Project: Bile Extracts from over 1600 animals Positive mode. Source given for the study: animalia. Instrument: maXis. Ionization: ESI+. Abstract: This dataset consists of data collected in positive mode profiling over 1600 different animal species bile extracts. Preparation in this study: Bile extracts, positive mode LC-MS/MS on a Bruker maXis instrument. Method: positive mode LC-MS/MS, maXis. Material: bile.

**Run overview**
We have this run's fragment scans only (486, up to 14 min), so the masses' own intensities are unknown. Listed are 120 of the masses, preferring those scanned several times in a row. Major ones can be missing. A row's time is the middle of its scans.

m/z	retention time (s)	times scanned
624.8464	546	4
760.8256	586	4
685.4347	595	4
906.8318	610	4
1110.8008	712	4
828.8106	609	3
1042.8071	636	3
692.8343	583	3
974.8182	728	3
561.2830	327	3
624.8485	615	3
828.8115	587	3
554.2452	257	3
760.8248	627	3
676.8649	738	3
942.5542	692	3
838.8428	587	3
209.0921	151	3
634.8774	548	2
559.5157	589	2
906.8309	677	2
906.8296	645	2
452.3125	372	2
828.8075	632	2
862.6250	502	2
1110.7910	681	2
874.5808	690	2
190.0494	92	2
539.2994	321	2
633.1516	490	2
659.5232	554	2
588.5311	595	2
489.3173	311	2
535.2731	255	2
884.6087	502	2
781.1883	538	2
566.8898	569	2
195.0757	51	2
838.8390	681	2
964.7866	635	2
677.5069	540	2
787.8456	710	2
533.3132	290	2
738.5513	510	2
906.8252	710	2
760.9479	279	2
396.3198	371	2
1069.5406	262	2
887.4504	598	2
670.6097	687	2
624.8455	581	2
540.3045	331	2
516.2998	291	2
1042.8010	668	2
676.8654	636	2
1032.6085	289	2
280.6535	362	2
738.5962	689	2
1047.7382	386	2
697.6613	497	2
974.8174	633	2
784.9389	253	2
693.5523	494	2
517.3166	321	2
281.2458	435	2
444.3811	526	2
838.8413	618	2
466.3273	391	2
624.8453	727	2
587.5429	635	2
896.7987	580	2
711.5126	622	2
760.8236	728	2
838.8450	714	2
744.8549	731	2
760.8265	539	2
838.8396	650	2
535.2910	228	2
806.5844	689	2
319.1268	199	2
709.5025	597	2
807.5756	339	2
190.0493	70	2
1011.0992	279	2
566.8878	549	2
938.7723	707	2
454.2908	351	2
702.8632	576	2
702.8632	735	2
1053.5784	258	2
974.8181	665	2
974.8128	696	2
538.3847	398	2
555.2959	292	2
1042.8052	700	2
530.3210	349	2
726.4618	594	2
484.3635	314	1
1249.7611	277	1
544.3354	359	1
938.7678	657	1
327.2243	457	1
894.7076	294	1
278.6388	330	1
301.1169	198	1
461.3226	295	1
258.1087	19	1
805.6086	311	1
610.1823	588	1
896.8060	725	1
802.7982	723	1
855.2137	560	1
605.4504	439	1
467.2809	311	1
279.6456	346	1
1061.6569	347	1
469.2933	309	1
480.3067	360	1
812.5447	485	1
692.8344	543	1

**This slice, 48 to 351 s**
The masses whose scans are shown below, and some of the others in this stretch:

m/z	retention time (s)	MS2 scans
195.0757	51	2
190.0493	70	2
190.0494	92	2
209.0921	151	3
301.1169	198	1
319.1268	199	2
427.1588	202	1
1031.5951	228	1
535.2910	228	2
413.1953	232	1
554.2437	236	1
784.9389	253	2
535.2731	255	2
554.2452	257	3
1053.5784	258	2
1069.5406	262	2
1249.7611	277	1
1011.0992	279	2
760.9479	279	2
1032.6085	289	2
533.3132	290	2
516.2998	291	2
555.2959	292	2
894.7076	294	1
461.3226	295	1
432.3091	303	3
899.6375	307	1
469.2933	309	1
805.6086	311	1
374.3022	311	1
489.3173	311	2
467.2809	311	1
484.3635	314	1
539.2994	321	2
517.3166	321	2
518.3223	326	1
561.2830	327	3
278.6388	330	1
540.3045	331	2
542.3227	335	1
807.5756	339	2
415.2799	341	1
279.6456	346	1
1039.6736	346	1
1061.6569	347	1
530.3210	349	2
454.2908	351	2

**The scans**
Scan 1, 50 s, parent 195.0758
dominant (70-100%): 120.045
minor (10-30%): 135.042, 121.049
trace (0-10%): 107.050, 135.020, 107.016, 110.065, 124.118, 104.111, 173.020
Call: Likely 4-Aminohippuric acid, Nc1ccc(C(=O)NCC(=O)O)cc1 (C9H10N2O3, [M+H]+). Class: Benzene and substituted derivatives.
Peak assignments:
  m/z 135.042 C8H7O2+ (loss of CH4N2O)
  m/z 120.045 C7H6NO+ (loss of C2H5NO2)
  m/z 107.050 C7H7O+ (loss of C2H4N2O2)
Possible structures for C9H10N2O3 [M+H]+ (probability):
  71% 4-Aminohippuric acid, Nc1ccc(C(=O)NCC(=O)O)cc1
  29% other

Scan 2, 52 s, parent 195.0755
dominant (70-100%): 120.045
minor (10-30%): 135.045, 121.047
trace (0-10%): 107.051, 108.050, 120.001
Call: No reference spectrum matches. Formula candidates: C9H11N2O3+ 0.50. Losses from the precursor: C2H5NO2 to 120.045.

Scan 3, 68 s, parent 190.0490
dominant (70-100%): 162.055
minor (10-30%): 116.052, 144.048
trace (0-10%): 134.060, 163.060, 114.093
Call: C10H8NO3+; most likely C10H7NO3 as [M+H]+. No structure assigned. This scan alone may not settle the call.
Peak assignments:
  m/z 162.055 C9H8NO2+ (loss of CO)
  m/z 134.060 C8H8NO+ (loss of C2O2)
Possible structures for C10H7NO3 [M+H]+ (probability):
  25% Kynurenic acid, O=C(O)c1cc(=O)c2ccccc2[nH]1
  7% 8-hydroxy-2-quinolinecarboxylic acid, O=C(O)c1ccc2cccc(O)c2n1
  68% other

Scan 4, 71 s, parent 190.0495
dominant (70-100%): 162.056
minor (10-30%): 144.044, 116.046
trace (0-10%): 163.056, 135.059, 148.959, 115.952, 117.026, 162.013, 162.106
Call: Likely Kynurenic acid, O=C(O)c1cc(=O)c2ccccc2[nH]1 (C10H7NO3, [M+H]+). Class: Quinolines and derivatives.
Peak assignments:
  m/z 162.056 C9H8NO2+ (loss of CO)
  m/z 144.044 C9H6NO+ (loss of CH2O2)
Possible structures for C10H7NO3 [M+H]+ (probability):
  79% Kynurenic acid, O=C(O)c1cc(=O)c2ccccc2[nH]1
  5% 8-hydroxy-2-quinolinecarboxylic acid, O=C(O)c1ccc2cccc(O)c2n1
  16% other

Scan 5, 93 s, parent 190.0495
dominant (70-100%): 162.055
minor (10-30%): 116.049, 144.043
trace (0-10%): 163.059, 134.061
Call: Likely Kynurenic acid, O=C(O)c1cc(=O)c2ccccc2[nH]1 (C10H7NO3, [M+H]+). Class: Quinolines and derivatives.
Peak assignments:
  m/z 162.055 C9H8NO2+ (loss of CO)
  m/z 144.043 C9H6NO+ (loss of CH2O2)
  m/z 116.049 C8H6N+ (loss of C2H2O3)
Possible structures for C10H7NO3 [M+H]+ (probability):
  80% Kynurenic acid, O=C(O)c1cc(=O)c2ccccc2[nH]1
  5% 8-hydroxy-2-quinolinecarboxylic acid, O=C(O)c1ccc2cccc(O)c2n1
  15% other

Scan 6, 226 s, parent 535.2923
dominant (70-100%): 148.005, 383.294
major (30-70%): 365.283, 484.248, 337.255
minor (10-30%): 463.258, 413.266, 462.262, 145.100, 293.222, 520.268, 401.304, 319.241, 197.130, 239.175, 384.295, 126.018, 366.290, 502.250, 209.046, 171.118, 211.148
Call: C26H47O9S+; most likely C26H46O9S as [M+H]+. No structure assigned. Class: Steroids and steroid derivatives.
Peak assignments:
  m/z 401.304 C23H45O3S+
  m/z 383.294 C23H43O2S+
  m/z 365.283 C23H41OS+
  m/z 319.241 C24H31+
  m/z 211.148 C16H19+
  m/z 209.046 C7H13O5S+
  m/z 197.130 C15H17+
  m/z 171.118 C13H15+
  m/z 145.100 C11H13+
Possible structures for C26H46O9S [M+H]+ (probability):
  20% CC(CCC(O)C(CO)OS(=O)(=O)O)C1CCC2C3C(O)CC4CC(O)CCC4(C)C3CC(O)C12C
  3% CC(CCC(CCO)OS(=O)(=O)O)C1CCC2C3C(O)C(O)C4CC(O)CCC4(C)C3CC(O)C12C (in silico)
  77% other

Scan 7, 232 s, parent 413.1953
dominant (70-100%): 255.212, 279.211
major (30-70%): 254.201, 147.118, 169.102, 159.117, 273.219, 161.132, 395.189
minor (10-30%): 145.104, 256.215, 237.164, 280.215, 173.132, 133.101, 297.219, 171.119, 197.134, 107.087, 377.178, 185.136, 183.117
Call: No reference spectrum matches. No formula scored well. Losses from the precursor: C6H8O6 to 237.164. Fragments with one fitting formula: 159.117 C12H15+, 107.087 C8H11+.

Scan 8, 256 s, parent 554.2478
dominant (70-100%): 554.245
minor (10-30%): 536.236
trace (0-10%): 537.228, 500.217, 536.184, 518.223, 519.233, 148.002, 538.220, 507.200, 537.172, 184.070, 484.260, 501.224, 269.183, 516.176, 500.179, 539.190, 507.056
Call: Best ion formula, uncertain: C29H36N3O8+. This scan alone may not settle the call.
Peak assignments:
  m/z 554.245 C29H36N3O8+ precursor
  m/z 538.220 C28H32N3O8+ (loss of CH4)
  m/z 536.236 C29H34N3O7+ (loss of H2O)
  m/z 518.223 C29H32N3O6+ (loss of 2 H2O)
  m/z 501.224 C26H33N2O8+ (loss of C3H3N)
  m/z 500.217 C29H30N3O5+ (loss of 3 H2O)
  m/z 269.183 C14H25N2O3+
  m/z 184.070 C7H10N3O3+

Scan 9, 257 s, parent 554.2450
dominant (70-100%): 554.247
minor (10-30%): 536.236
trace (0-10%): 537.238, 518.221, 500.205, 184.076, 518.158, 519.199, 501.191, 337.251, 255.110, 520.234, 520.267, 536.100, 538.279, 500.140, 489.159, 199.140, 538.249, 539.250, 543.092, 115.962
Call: Best ion formula, uncertain: C29H36N3O8+. This scan alone may not settle the call.
Peak assignments:
  m/z 554.247 C29H36N3O8+ precursor
  m/z 536.236 C29H34N3O7+ (loss of H2O)
  m/z 500.205 C25H30N3O8+ (loss of C4H6)
  m/z 337.251 C24H33O+
  m/z 255.110 C15H15N2O2+
  m/z 184.076 C12H10NO+

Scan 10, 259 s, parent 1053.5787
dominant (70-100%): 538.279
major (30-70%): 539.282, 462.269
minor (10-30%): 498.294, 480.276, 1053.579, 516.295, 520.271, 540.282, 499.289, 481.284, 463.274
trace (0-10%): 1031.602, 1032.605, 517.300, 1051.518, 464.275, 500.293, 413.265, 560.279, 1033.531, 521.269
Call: Composition C52H90N2NaO14S2+; not identified further. Much of the strong signal is not assigned to this ion.

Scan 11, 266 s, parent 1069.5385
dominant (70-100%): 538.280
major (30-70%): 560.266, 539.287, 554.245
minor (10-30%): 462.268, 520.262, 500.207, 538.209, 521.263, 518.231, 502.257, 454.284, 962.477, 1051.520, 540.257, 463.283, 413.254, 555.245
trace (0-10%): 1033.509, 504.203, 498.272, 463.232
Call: Best ion formula, uncertain: C52H90KN2O14S2+. Another ion of the same compound would help confirm this. Much of the strong signal is not assigned to this ion.

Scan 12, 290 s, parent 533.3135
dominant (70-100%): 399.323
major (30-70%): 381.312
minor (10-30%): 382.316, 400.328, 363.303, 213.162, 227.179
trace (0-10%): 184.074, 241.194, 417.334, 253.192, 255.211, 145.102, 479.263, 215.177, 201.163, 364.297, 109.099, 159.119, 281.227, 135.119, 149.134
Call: Composition C27H49O8S+; not identified further. Much of the strong signal is not assigned to this ion.

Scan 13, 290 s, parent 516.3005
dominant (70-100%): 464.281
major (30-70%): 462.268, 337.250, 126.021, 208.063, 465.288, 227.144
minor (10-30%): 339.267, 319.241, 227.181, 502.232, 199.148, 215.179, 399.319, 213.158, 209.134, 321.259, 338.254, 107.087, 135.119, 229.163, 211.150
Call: Composition C26H46NO7S+; not identified further. Class: Steroids and steroid derivatives.
Peak assignments:
  m/z 462.268 C26H40NO4S+ (loss of 3 H2O)
  m/z 339.267 C24H35O+
  m/z 337.250 C24H33O+
  m/z 229.163 C13H25OS+
  m/z 227.181 C14H27S+
  m/z 215.179 C16H23+
  m/z 211.150 C13H23S+
  m/z 208.063 C7H14NO4S+
  m/z 199.148 C15H19+
  m/z 126.021 C2H8NO3S+

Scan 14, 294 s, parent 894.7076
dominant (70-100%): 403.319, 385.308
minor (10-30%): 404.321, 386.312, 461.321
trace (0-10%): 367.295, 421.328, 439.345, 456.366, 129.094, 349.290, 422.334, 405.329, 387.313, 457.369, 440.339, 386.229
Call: Best ion formula, uncertain: C52H96NO10+. Another ion of the same compound would help confirm this.
Peak assignments:
  m/z 456.366 C26H50NO5+
  m/z 421.328 C26H45O4+
  m/z 403.319 C26H43O3+
  m/z 385.308 C26H41O2+
  m/z 367.295 C26H39O+
  m/z 349.290 C26H37+

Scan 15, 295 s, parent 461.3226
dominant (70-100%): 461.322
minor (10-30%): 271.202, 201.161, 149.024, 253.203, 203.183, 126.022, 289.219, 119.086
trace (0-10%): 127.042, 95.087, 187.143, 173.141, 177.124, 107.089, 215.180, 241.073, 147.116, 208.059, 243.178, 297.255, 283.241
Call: Best ion formula, uncertain: C28H45O5+. This scan alone may not settle the call.

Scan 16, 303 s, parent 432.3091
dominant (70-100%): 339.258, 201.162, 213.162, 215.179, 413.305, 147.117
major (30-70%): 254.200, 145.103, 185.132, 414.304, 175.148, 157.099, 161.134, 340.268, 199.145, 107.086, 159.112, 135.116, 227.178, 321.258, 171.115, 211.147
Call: Likely Glycoursodeoxycholic acid, CC(CCC(=O)NCC(=O)O)C1CCC2C3C(O)CC4CC(O)CCC4(C)C3CCC12C or a close isomer (C26H43NO5, [M+H-H2O]+). Class: Steroids and steroid derivatives.
Peak assignments:
  m/z 414.304 C26H40NO3+ (loss of H2O)
  m/z 321.258 C24H33+
  m/z 227.178 C17H23+
  m/z 215.179 C16H23+
  m/z 213.162 C16H21+
  m/z 211.147 C16H19+
  m/z 201.162 C15H21+
  m/z 185.132 C14H17+
  m/z 175.148 C13H19+
  m/z 147.117 C11H15+
  m/z 135.116 C10H15+
  m/z 107.086 C8H11+
Possible structures (probability):
  18% Glycoursodeoxycholic acid, CC(CCC(=O)NCC(=O)O)C1CCC2C3C(O)CC4CC(O)CCC4(C)C3CCC12C as [M+H-H2O]+
  6% CC(CCC(=O)NCC(=O)O)C1CCC2C3CC=C4CC(O)CCC4(C)C3CCC12C as [M+H]+
  4% Glycohyodeoxycholic acid, CC(CCC(=O)NCC(=O)O)C1CCC2C3CC(O)C4CC(O)CCC4(C)C3CCC12C as [M+H-H2O]+
  72% other

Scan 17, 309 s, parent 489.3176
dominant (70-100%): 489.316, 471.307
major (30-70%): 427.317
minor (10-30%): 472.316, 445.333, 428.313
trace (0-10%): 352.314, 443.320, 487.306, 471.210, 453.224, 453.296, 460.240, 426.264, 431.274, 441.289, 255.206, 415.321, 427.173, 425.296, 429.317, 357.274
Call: C27H46NaO6+; most likely C27H46O6 as [M+Na]+. No structure assigned. Class: Steroids and steroid derivatives.
Peak assignments:
  m/z 489.316 C27H46NaO6+ precursor
  m/z 471.307 C27H44NaO5+ (loss of H2O)
  m/z 431.274 C24H40NaO5+ (loss of C3H6O)
  m/z 427.317 C26H44NaO3+ (loss of CH2O3)
  m/z 357.274 C22H38NaO2+
Possible structures for C27H46O6 [M+Na]+ (probability):
  7% CC(CCC(O)C(C)C(=O)O)C1CCC2C3C(O)CC4CC(O)CCC4(C)C3CC(O)C12C
  5% CC(CCCC(C)(O)C(=O)O)C1CCC2C3C(O)CC4CC(O)CCC4(C)C3CC(O)C12C
  88% other

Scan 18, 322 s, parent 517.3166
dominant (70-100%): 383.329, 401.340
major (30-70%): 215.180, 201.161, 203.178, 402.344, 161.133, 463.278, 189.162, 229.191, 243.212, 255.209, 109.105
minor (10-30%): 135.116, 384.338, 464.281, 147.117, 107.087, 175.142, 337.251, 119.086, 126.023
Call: C27H49O7S+; most likely C27H48O7S as [M+H]+. No structure assigned. Class: Steroids and steroid derivatives.
Peak assignments:
  m/z 401.340 C24H49O2S+
  m/z 337.251 C24H33O+
  m/z 255.209 C19H27+
  m/z 203.178 C15H23+
  m/z 189.162 C14H21+
  m/z 161.133 C12H17+
  m/z 147.117 C11H15+
  m/z 135.116 C10H15+
  m/z 119.086 C9H11+

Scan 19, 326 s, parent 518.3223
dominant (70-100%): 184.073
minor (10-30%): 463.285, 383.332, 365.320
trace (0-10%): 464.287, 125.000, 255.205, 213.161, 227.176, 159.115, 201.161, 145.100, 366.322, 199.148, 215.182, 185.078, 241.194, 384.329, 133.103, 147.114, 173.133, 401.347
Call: A weak lead: LPC 18:3, C26H48NO7P, [M+H]+.
Peak assignments:
  m/z 213.161 C16H21+
  m/z 184.073 C5H15NO4P+
  m/z 145.100 C11H13+
  m/z 125.000 C2H6O4P+

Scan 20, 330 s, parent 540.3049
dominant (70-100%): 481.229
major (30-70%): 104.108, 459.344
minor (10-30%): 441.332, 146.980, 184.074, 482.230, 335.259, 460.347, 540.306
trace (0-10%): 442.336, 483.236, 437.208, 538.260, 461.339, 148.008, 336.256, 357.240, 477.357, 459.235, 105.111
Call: Appears at about the same time as scan 19, and together they fit one molecule, C26H48NO7P, as [M+H]+ there and [M+Na]+ here. So this ion is probably C26H48NNaO7P+.
Peak assignments:
  m/z 540.306 C26H48NNaO7P+ precursor
  m/z 481.229 C23H39NaO7P+ (loss of C3H9N)
  m/z 335.259 C21H35O3+
  m/z 146.980 C2H5NaO4P+
  m/z 104.108 C5H14NO+

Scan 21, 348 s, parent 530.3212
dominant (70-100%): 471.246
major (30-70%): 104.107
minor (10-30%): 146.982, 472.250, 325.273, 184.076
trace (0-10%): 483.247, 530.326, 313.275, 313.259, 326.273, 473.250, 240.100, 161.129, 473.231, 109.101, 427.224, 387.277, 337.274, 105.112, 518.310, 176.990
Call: A weak lead: LPC 17:1, C25H50NO7P, [M+Na]+.
Peak assignments:
  m/z 530.326 C25H50NNaO7P+ precursor
  m/z 471.246 C22H41NaO7P+ (loss of C3H9N)
  m/z 184.076 C12H10NO+
  m/z 146.982 C2H5NaO4P+
  m/z 104.107 C5H14NO+

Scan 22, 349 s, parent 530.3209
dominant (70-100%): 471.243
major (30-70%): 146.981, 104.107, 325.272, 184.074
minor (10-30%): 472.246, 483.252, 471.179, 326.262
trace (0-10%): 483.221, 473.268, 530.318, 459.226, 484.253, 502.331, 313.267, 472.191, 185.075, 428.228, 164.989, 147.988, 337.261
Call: Best ion formula, uncertain: C25H50NNaO7P+. Class: Glycerophospholipids.
Peak assignments:
  m/z 530.318 C25H50NNaO7P+ precursor
  m/z 502.331 C24H50NNaO6P+ (loss of CO)
  m/z 471.243 C22H41NaO7P+ (loss of C3H9N)
  m/z 146.981 C2H5NaO4P+
  m/z 104.107 C5H14NO+

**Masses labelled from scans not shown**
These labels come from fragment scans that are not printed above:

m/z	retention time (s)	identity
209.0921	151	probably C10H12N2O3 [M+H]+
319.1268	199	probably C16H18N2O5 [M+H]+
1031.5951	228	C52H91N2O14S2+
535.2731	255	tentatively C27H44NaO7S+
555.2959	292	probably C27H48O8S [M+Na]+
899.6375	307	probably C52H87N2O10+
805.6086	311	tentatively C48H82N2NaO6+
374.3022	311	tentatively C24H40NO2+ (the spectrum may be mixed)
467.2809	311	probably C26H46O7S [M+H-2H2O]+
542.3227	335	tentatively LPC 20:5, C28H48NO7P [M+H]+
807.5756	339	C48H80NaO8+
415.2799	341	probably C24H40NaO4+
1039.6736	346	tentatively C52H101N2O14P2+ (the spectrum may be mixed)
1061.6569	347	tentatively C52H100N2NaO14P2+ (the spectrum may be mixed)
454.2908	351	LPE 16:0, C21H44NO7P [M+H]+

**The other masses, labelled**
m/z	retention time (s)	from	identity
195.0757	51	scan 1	likely 4-Aminohippuric acid, C9H10N2O3 [M+H]+
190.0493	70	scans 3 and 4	likely Kynurenic acid, C10H7NO3 [M+H]+
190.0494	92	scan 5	likely Kynurenic acid, C10H7NO3 [M+H]+
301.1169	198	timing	probably [M+H-H2O]+ of the molecule that gives 319.1268 (C16H18N2O5)
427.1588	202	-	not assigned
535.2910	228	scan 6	probably C26H46O9S [M+H]+
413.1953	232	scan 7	not assigned
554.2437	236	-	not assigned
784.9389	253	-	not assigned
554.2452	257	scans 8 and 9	tentatively C29H36N3O8+
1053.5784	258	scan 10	probably C52H90N2NaO14S2+ (the spectrum may be mixed)
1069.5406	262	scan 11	tentatively C52H90KN2O14S2+ (the spectrum may be mixed)
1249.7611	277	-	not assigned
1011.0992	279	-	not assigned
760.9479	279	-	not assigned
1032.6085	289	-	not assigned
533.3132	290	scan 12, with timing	probably [M+H]+ of the molecule that gives 555.2959 (C27H48O8S)
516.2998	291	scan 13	C26H46NO7S+
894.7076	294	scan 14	tentatively C52H96NO10+
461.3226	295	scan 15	tentatively C28H45O5+
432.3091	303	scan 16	likely Glycoursodeoxycholic acid or an isomer, C26H43NO5 [M+H-H2O]+
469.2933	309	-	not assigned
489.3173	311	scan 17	probably C27H46O6 [M+Na]+
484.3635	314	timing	probably [M+NH4]+ of the molecule that gives 489.3173 (C27H46O6)
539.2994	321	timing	probably [M+Na]+ of the molecule that gives 517.3166 (C27H48O7S)
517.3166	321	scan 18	probably C27H48O7S [M+H]+
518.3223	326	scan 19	tentatively LPC 18:3, C26H48NO7P [M+H]+
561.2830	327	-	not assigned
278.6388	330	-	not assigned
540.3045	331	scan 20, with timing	probably [M+Na]+ of the molecule that gives 518.3223 (tentatively LPC 18:3)
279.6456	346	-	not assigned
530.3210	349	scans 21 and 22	tentatively LPC 17:1, C25H50NO7P [M+Na]+, often an added standard

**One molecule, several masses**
- At 199 s, 2 masses probably come from one molecule, C16H18N2O5: 319.1268 [M+H]+ and 301.1169 [M+H-H2O]+.
- At 292 s, 2 masses probably come from one molecule, C27H48O8S: 555.2959 [M+Na]+ and 533.3132 [M+H]+.
- At 311 s, 2 masses probably come from one molecule, C27H46O6: 489.3173 [M+Na]+ and 484.3635 [M+NH4]+.
- At 321 s, 2 masses probably come from one molecule, C27H48O7S: 517.3166 [M+H]+ and 539.2994 [M+Na]+.
- At 326 s, 2 masses probably come from one molecule, tentatively LPC 18:3 (C26H48NO7P): 518.3223 [M+H]+ and 540.3045 [M+Na]+.